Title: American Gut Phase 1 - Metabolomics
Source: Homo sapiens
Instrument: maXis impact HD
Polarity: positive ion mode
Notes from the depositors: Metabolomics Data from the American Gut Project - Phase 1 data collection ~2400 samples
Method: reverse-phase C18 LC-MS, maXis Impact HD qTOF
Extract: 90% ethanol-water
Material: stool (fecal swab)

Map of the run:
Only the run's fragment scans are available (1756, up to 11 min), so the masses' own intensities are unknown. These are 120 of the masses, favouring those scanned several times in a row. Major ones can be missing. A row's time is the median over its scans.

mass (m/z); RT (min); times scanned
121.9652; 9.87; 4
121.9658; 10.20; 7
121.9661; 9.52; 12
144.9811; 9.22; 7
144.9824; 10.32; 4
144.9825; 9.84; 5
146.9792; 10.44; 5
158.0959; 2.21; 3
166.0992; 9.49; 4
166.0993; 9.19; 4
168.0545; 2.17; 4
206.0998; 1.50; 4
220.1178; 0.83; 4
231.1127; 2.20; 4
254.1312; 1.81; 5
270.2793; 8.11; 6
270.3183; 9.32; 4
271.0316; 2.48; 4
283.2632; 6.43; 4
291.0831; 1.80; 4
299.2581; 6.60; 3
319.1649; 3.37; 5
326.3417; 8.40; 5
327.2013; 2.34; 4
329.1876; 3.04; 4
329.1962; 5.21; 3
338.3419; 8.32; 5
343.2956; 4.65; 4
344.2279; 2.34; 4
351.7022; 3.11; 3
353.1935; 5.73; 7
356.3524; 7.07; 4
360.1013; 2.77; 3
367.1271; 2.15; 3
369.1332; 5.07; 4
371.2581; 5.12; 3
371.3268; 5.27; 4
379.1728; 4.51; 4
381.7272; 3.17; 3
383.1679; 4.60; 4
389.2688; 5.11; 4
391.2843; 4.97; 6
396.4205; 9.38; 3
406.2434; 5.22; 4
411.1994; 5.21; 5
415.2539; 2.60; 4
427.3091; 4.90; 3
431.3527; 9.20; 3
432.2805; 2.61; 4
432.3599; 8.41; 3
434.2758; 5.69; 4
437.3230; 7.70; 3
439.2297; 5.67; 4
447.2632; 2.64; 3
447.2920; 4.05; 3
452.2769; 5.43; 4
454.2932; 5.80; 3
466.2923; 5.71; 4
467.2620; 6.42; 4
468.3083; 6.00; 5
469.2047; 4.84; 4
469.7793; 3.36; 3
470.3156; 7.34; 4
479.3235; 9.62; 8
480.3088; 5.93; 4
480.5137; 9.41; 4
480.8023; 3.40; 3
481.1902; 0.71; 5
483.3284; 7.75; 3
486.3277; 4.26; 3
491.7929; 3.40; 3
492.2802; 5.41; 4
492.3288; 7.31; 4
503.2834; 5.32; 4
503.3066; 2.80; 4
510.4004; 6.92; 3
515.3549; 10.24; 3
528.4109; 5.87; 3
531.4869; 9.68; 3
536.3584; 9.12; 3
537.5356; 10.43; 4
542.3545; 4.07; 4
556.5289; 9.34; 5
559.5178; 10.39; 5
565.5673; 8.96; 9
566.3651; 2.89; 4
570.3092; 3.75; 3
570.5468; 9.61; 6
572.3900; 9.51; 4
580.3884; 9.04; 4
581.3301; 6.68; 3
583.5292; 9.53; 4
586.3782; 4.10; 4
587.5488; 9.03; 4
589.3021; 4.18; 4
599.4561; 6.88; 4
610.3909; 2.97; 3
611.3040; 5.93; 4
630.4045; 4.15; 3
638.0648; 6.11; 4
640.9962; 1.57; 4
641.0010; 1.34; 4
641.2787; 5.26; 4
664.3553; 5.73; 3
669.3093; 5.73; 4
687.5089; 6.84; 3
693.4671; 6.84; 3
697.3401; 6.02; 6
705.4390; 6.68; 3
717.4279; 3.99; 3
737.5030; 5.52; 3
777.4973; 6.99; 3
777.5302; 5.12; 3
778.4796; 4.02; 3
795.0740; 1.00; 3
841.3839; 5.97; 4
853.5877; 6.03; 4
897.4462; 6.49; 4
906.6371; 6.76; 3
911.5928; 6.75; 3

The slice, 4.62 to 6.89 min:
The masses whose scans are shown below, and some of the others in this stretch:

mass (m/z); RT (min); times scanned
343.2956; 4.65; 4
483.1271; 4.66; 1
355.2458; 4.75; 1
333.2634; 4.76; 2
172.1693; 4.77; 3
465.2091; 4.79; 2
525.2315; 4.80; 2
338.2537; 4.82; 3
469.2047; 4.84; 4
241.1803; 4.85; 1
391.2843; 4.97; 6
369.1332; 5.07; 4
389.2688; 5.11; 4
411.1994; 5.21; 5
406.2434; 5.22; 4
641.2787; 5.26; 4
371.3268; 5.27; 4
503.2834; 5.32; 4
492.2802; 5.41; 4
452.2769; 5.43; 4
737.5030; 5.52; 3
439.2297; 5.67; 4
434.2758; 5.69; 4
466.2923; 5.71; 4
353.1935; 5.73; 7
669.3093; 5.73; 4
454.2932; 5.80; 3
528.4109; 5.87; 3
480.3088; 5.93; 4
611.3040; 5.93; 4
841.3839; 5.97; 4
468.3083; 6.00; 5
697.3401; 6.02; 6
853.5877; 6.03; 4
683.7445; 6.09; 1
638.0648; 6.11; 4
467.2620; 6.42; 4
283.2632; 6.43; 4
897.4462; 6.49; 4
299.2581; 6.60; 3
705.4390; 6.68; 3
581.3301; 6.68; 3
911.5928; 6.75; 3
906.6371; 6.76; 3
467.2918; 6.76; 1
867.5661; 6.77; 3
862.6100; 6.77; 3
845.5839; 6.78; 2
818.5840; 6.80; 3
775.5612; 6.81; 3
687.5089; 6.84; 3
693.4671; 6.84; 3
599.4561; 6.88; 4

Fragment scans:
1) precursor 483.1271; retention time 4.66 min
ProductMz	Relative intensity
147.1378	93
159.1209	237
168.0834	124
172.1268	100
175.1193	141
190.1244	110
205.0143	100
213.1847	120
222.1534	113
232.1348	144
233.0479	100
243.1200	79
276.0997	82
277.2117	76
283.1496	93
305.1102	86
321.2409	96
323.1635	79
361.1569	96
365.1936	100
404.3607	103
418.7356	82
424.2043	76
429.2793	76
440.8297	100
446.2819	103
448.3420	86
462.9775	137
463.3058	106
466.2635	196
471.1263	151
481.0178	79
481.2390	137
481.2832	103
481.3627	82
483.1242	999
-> The ion is C23H24NaO10+. Another ion of the same compound would help confirm this. Some main peaks are unassigned, so the spectrum may be mixed.

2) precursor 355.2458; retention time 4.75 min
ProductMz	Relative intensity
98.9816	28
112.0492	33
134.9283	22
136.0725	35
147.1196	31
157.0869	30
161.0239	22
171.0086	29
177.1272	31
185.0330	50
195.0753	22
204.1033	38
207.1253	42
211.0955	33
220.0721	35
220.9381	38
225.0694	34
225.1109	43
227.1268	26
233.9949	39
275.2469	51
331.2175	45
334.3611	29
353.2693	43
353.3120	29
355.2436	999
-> The ion is C18H36NaO5+. Another ion of the same compound would help confirm this.

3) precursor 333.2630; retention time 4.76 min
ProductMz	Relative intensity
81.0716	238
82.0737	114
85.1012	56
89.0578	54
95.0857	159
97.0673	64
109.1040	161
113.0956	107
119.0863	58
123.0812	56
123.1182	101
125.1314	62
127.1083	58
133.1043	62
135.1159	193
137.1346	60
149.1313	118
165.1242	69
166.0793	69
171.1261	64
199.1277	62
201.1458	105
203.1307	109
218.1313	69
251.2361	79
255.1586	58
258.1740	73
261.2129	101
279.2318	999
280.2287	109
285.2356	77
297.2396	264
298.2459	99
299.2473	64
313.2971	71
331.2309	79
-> C18H37O5+; most likely C18H36O5 as [M+H]+. No structure assigned. Likely class: Fatty Acyls.
Fragment ions: 279.2318 = C18H31O2+ (loss of 3 H2O); 251.2361 = C17H31O+; 135.1159 = C10H15+; 123.0812 = C8H11O+; 119.0863 = C9H11+; 113.0956 = C7H13O+; 95.0857 = C7H11+; 85.1012 = C6H13+
Candidates for C18H36O5 [M+H]+, with the chance of each: Isophloionolic acid, O=C(O)CCCCCCCC(O)C(O)CCCCCCCCO, p=12%; something else, p=88%

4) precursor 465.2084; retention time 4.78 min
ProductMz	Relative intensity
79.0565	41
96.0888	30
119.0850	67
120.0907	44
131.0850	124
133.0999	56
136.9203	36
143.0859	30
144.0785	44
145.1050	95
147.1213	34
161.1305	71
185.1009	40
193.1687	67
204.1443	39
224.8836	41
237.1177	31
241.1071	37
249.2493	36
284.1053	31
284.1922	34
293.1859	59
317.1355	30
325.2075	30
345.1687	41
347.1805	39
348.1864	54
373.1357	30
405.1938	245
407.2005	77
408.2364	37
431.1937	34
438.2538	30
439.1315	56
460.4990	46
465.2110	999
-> Best ion formula, uncertain: C22H34NaO9+. A better scan would help confirm this.

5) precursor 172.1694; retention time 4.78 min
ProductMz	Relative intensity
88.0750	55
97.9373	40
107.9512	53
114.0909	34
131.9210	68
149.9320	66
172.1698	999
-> C10H22NO+; most likely C10H21NO as [M+H]+. No structure assigned.

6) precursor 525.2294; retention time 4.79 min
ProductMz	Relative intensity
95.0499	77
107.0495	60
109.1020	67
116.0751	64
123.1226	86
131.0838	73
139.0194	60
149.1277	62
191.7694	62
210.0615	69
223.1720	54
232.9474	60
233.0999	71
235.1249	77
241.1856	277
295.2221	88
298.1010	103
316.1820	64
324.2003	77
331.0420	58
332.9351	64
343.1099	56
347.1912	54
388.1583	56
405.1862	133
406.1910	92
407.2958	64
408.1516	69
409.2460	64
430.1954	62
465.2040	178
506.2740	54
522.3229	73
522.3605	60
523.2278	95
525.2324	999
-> Best ion formula, uncertain: C24H38NaO11+. A better scan would help confirm this.

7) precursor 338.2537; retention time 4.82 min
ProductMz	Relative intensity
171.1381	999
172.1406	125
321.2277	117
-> [M+NH4]+ of C16H32O6, probably 2-[2-[2-(2-hydroxyethoxy)ethoxy]ethoxy]ethyl octanoate, CCCCCCCC(=O)OCCOCCOCCOCCO. Likely class: Fatty Acyls.
Fragment ions: 321.2277 = C16H33O6+ (loss of NH3); 171.1381 = C10H19O2+ (*CCOC(=O)CCCCCCC)
Candidates for C16H32O6 [M+NH4]+, with the chance of each: 2-[2-[2-(2-hydroxyethoxy)ethoxy]ethoxy]ethyl octanoate, CCCCCCCC(=O)OCCOCCOCCOCCO, p=70%; CCCCC(CC)C(=O)OCCOCCOCCOCCO, p=4%; something else, p=26%

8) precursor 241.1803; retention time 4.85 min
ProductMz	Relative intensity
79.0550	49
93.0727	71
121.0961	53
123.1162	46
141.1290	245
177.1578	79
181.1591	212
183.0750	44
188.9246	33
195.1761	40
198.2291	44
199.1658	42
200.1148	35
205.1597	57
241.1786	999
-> The ion is C14H25O3+. A better scan would help confirm this.

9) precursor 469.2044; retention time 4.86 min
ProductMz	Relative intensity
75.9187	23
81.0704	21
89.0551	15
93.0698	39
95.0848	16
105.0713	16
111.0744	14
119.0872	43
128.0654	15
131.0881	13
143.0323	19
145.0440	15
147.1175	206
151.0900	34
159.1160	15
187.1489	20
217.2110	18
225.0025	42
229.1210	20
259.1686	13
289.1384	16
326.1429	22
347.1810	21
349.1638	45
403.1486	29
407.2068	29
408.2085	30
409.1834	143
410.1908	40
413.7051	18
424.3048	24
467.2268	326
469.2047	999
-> Best ion formula, uncertain: C21H34NaO10+. A better scan would help confirm this.
Fragment ions: 469.2047 = C21H34NaO10+ (precursor); 410.1908 = C19H31NaO8+•; 409.1834 = C19H30NaO8+ (loss of C2H4O2); 347.1810 = C18H28NaO5+; 259.1686 = C17H23O2+; 225.0025 = C9H5O7+; 187.1489 = C14H19+; 159.1160 = C12H15+; 147.1175 = C11H15+; 143.0323 = C4H8NaO4+; 95.0848 = C7H11+; 93.0698 = C7H9+; 81.0704 = C6H9+

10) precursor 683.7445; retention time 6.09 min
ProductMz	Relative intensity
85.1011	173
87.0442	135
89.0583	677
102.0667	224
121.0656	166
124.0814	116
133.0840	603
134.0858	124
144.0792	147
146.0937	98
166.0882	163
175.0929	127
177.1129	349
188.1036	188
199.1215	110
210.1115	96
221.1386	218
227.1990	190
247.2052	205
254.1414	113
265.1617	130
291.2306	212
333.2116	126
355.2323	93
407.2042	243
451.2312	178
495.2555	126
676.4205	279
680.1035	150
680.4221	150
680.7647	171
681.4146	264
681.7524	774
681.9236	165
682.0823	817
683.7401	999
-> Small ions: 121.0656 C8H9O+, 87.0442 C4H7O2+, 85.1011 C6H13+.

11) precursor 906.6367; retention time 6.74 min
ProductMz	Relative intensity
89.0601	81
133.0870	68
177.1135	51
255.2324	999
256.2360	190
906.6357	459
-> Likely CCCCCCCCCCCCCC(=O)OCCOCCOCCOCCOCCOCCOCCOCCOCCOCCOCCOCCOCCOCCOCCO or a close isomer (C44H88O17, [M+NH4]+).
Fragment ions: 906.6357 = C44H92NO17+ (precursor); 255.2324 = C16H31O2+; 89.0601 = C4H9O2+

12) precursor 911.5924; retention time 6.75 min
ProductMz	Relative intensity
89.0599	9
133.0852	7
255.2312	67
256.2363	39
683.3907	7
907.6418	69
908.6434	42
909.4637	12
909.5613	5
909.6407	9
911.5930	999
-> Appears at about the same time as scan 11, and together they fit one molecule, C44H88O17, as [M+NH4]+ there and [M+Na]+ here. The ion is then C44H88NaO17+.

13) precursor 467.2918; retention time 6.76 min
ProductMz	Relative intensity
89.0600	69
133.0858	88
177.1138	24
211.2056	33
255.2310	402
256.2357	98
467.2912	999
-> Best ion formula, uncertain: C28H39N2O4+. A better scan would help confirm this.
Fragment ions: 467.2912 = C28H39N2O4+ (precursor); 255.2310 = C16H31O2+; 211.2056 = C14H27O+

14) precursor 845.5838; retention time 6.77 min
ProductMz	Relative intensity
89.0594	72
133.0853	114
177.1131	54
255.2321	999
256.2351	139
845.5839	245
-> [M+H]+ of C42H84O16; a weak lead is CCCCCCCCCCCCCC(=O)OCCOCCOCCOCCOCCOCCOCCOCCOCCOCCOCCOCCOCCOCCO or something close to it.
Fragment ions: 845.5839 = C42H85O16+ (precursor); 255.2321 = C16H31O2+; 177.1131 = C8H17O4+; 89.0594 = C4H9O2+

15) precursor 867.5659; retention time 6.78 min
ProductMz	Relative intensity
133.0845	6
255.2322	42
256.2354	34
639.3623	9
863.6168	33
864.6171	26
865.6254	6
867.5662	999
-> Elutes with scan 14, and together they fit one molecule, C42H84O16, as [M+H]+ there and [M+Na]+ here. That would make the ion C42H84NaO16+.

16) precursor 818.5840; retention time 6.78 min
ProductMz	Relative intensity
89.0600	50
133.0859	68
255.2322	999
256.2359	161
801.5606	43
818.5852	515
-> Likely CCCCCCCCCCCCCC(=O)OCCOCCOCCOCCOCCOCCOCCOCCOCCOCCOCCOCCOCCO or a close isomer (C40H80O15, [M+NH4]+). Likely class: Fatty Acyls.
Fragment ions: 818.5852 = C40H84NO15+ (precursor); 801.5606 = C40H81O15+ (loss of NH3); 255.2322 = C16H31O2+; 89.0600 = C4H9O2+

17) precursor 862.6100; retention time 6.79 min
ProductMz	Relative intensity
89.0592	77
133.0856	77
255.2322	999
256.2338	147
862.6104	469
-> Appears at about the same time as scan 14, and the two masses fit one molecule, C42H84O16, as [M+H]+ there and [M+NH4]+ here. Likely CCCCCCCCCCCCCC(=O)OCCOCCOCCOCCOCCOCCOCCOCCOCCOCCOCCOCCOCCOCCO or a close isomer (C42H84O16, [M+NH4]+). Likely class: Fatty Acyls.
Fragment ions: 862.6104 = C42H88NO16+ (precursor); 255.2322 = C16H31O2+; 89.0592 = C4H9O2+

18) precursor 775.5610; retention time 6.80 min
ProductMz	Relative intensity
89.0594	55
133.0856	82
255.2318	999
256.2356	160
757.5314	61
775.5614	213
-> Best ion formula, uncertain: C39H81O14+. The selected precursor is its M+2 isotope peak.

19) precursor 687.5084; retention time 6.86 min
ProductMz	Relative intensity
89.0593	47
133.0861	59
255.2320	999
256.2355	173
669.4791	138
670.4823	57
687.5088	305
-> Best ion formula, uncertain: C35H73O12+. The selected precursor is its M+2 isotope peak.

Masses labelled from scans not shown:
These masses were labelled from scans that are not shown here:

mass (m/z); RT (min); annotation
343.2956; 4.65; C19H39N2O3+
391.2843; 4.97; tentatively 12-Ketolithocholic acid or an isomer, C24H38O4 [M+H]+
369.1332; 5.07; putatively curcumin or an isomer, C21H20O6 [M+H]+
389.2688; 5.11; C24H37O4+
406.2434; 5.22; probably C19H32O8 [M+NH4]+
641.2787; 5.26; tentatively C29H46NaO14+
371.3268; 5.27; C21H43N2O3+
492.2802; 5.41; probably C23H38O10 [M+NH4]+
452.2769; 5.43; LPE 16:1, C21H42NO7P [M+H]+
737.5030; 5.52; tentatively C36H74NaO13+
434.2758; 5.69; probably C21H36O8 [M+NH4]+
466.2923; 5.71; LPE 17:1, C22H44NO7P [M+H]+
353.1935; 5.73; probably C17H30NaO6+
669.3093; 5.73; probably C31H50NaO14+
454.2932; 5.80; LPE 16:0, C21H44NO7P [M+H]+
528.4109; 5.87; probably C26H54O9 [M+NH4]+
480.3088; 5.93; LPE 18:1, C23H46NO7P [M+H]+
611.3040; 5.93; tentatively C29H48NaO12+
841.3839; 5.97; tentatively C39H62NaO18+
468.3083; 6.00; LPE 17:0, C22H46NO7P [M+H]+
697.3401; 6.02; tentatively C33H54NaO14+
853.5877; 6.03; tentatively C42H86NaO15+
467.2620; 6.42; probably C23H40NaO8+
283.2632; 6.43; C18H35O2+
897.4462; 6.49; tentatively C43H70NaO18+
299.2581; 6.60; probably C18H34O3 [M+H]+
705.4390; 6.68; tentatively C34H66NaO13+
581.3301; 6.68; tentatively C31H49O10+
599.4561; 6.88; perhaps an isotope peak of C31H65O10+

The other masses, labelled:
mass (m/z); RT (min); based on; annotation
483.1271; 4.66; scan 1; probably C23H24NaO10+ (the spectrum may be mixed)
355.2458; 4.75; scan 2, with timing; probably [M+Na]+ of the molecule that gives 333.2634 (C18H36O5)
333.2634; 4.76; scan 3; probably C18H36O5 [M+H]+
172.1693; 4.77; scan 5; probably C10H21NO [M+H]+
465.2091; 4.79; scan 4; tentatively C22H34NaO9+
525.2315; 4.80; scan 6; tentatively C24H38NaO11+
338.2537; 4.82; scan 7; likely 2-[2-[2-(2-hydroxyethoxy)ethoxy]ethoxy]ethyl octanoate, C16H32O6 [M+NH4]+, usually a lab contaminant
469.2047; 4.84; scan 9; tentatively C21H34NaO10+
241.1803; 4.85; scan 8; probably C14H25O3+
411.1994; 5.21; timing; probably [M+Na]+ of the molecule that gives 406.2434 (C19H32O8)
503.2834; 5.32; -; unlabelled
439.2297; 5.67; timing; probably [M+Na]+ of the molecule that gives 434.2758 (C21H36O8)
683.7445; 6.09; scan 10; unlabelled
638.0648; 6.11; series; probably an ethoxylated polymer, in a series 44.026 Da apart in neutral mass
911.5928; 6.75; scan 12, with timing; probably [M+Na]+ of the molecule that gives 906.6371 (C44H88O17), usually a lab contaminant
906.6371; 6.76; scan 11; likely CCCCCCCCCCCCCC(=O)OCCOCCOCCOCCOCCOCCOCCOCCOCCOCCOCCOCCOCCOCCOCCO or an isomer, C44H88O17 [M+NH4]+, usually a lab contaminant
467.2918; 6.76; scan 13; tentatively C28H39N2O4+
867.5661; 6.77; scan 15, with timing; probably [M+Na]+ of the molecule that gives 862.6100 (C42H84O16), usually a lab contaminant
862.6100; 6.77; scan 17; likely CCCCCCCCCCCCCC(=O)OCCOCCOCCOCCOCCOCCOCCOCCOCCOCCOCCOCCOCCOCCO or an isomer, C42H84O16 [M+NH4]+, usually a lab contaminant
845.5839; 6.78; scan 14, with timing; probably [M+H]+ of the molecule that gives 862.6100 (C42H84O16), usually a lab contaminant
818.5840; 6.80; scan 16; likely CCCCCCCCCCCCCC(=O)OCCOCCOCCOCCOCCOCCOCCOCCOCCOCCOCCOCCOCCO or an isomer, C40H80O15 [M+NH4]+, usually a lab contaminant
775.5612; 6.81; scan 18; perhaps an isotope peak of C39H81O14+
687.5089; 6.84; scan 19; perhaps an isotope peak of C35H73O12+
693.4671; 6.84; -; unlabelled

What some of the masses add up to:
- At 4.76 min, 2 masses probably come from one molecule, C18H36O5: 333.2634 [M+H]+ and 355.2458 [M+Na]+.
- At 5.22 min, 2 masses probably come from one molecule, C19H32O8: 406.2434 [M+NH4]+ and 411.1994 [M+Na]+.
- At 5.69 min, 2 masses probably come from one molecule, C21H36O8: 434.2758 [M+NH4]+ and 439.2297 [M+Na]+.
- At 6.76 min, 2 masses probably come from one molecule, likely CCCCCCCCCCCCCC(=O)OCCOCCOCCOCCOCCOCCOCCOCCOCCOCCOCCOCCOCCOCCOCCO or an isomer (C44H88O17), usually a lab contaminant: 906.6371 [M+NH4]+ and 911.5928 [M+Na]+.
- At 6.77 min, 3 masses probably come from one molecule, likely CCCCCCCCCCCCCC(=O)OCCOCCOCCOCCOCCOCCOCCOCCOCCOCCOCCOCCOCCOCCO or an isomer (C42H84O16), usually a lab contaminant: 862.6100 [M+NH4]+, 845.5839 [M+H]+ and 867.5661 [M+Na]+.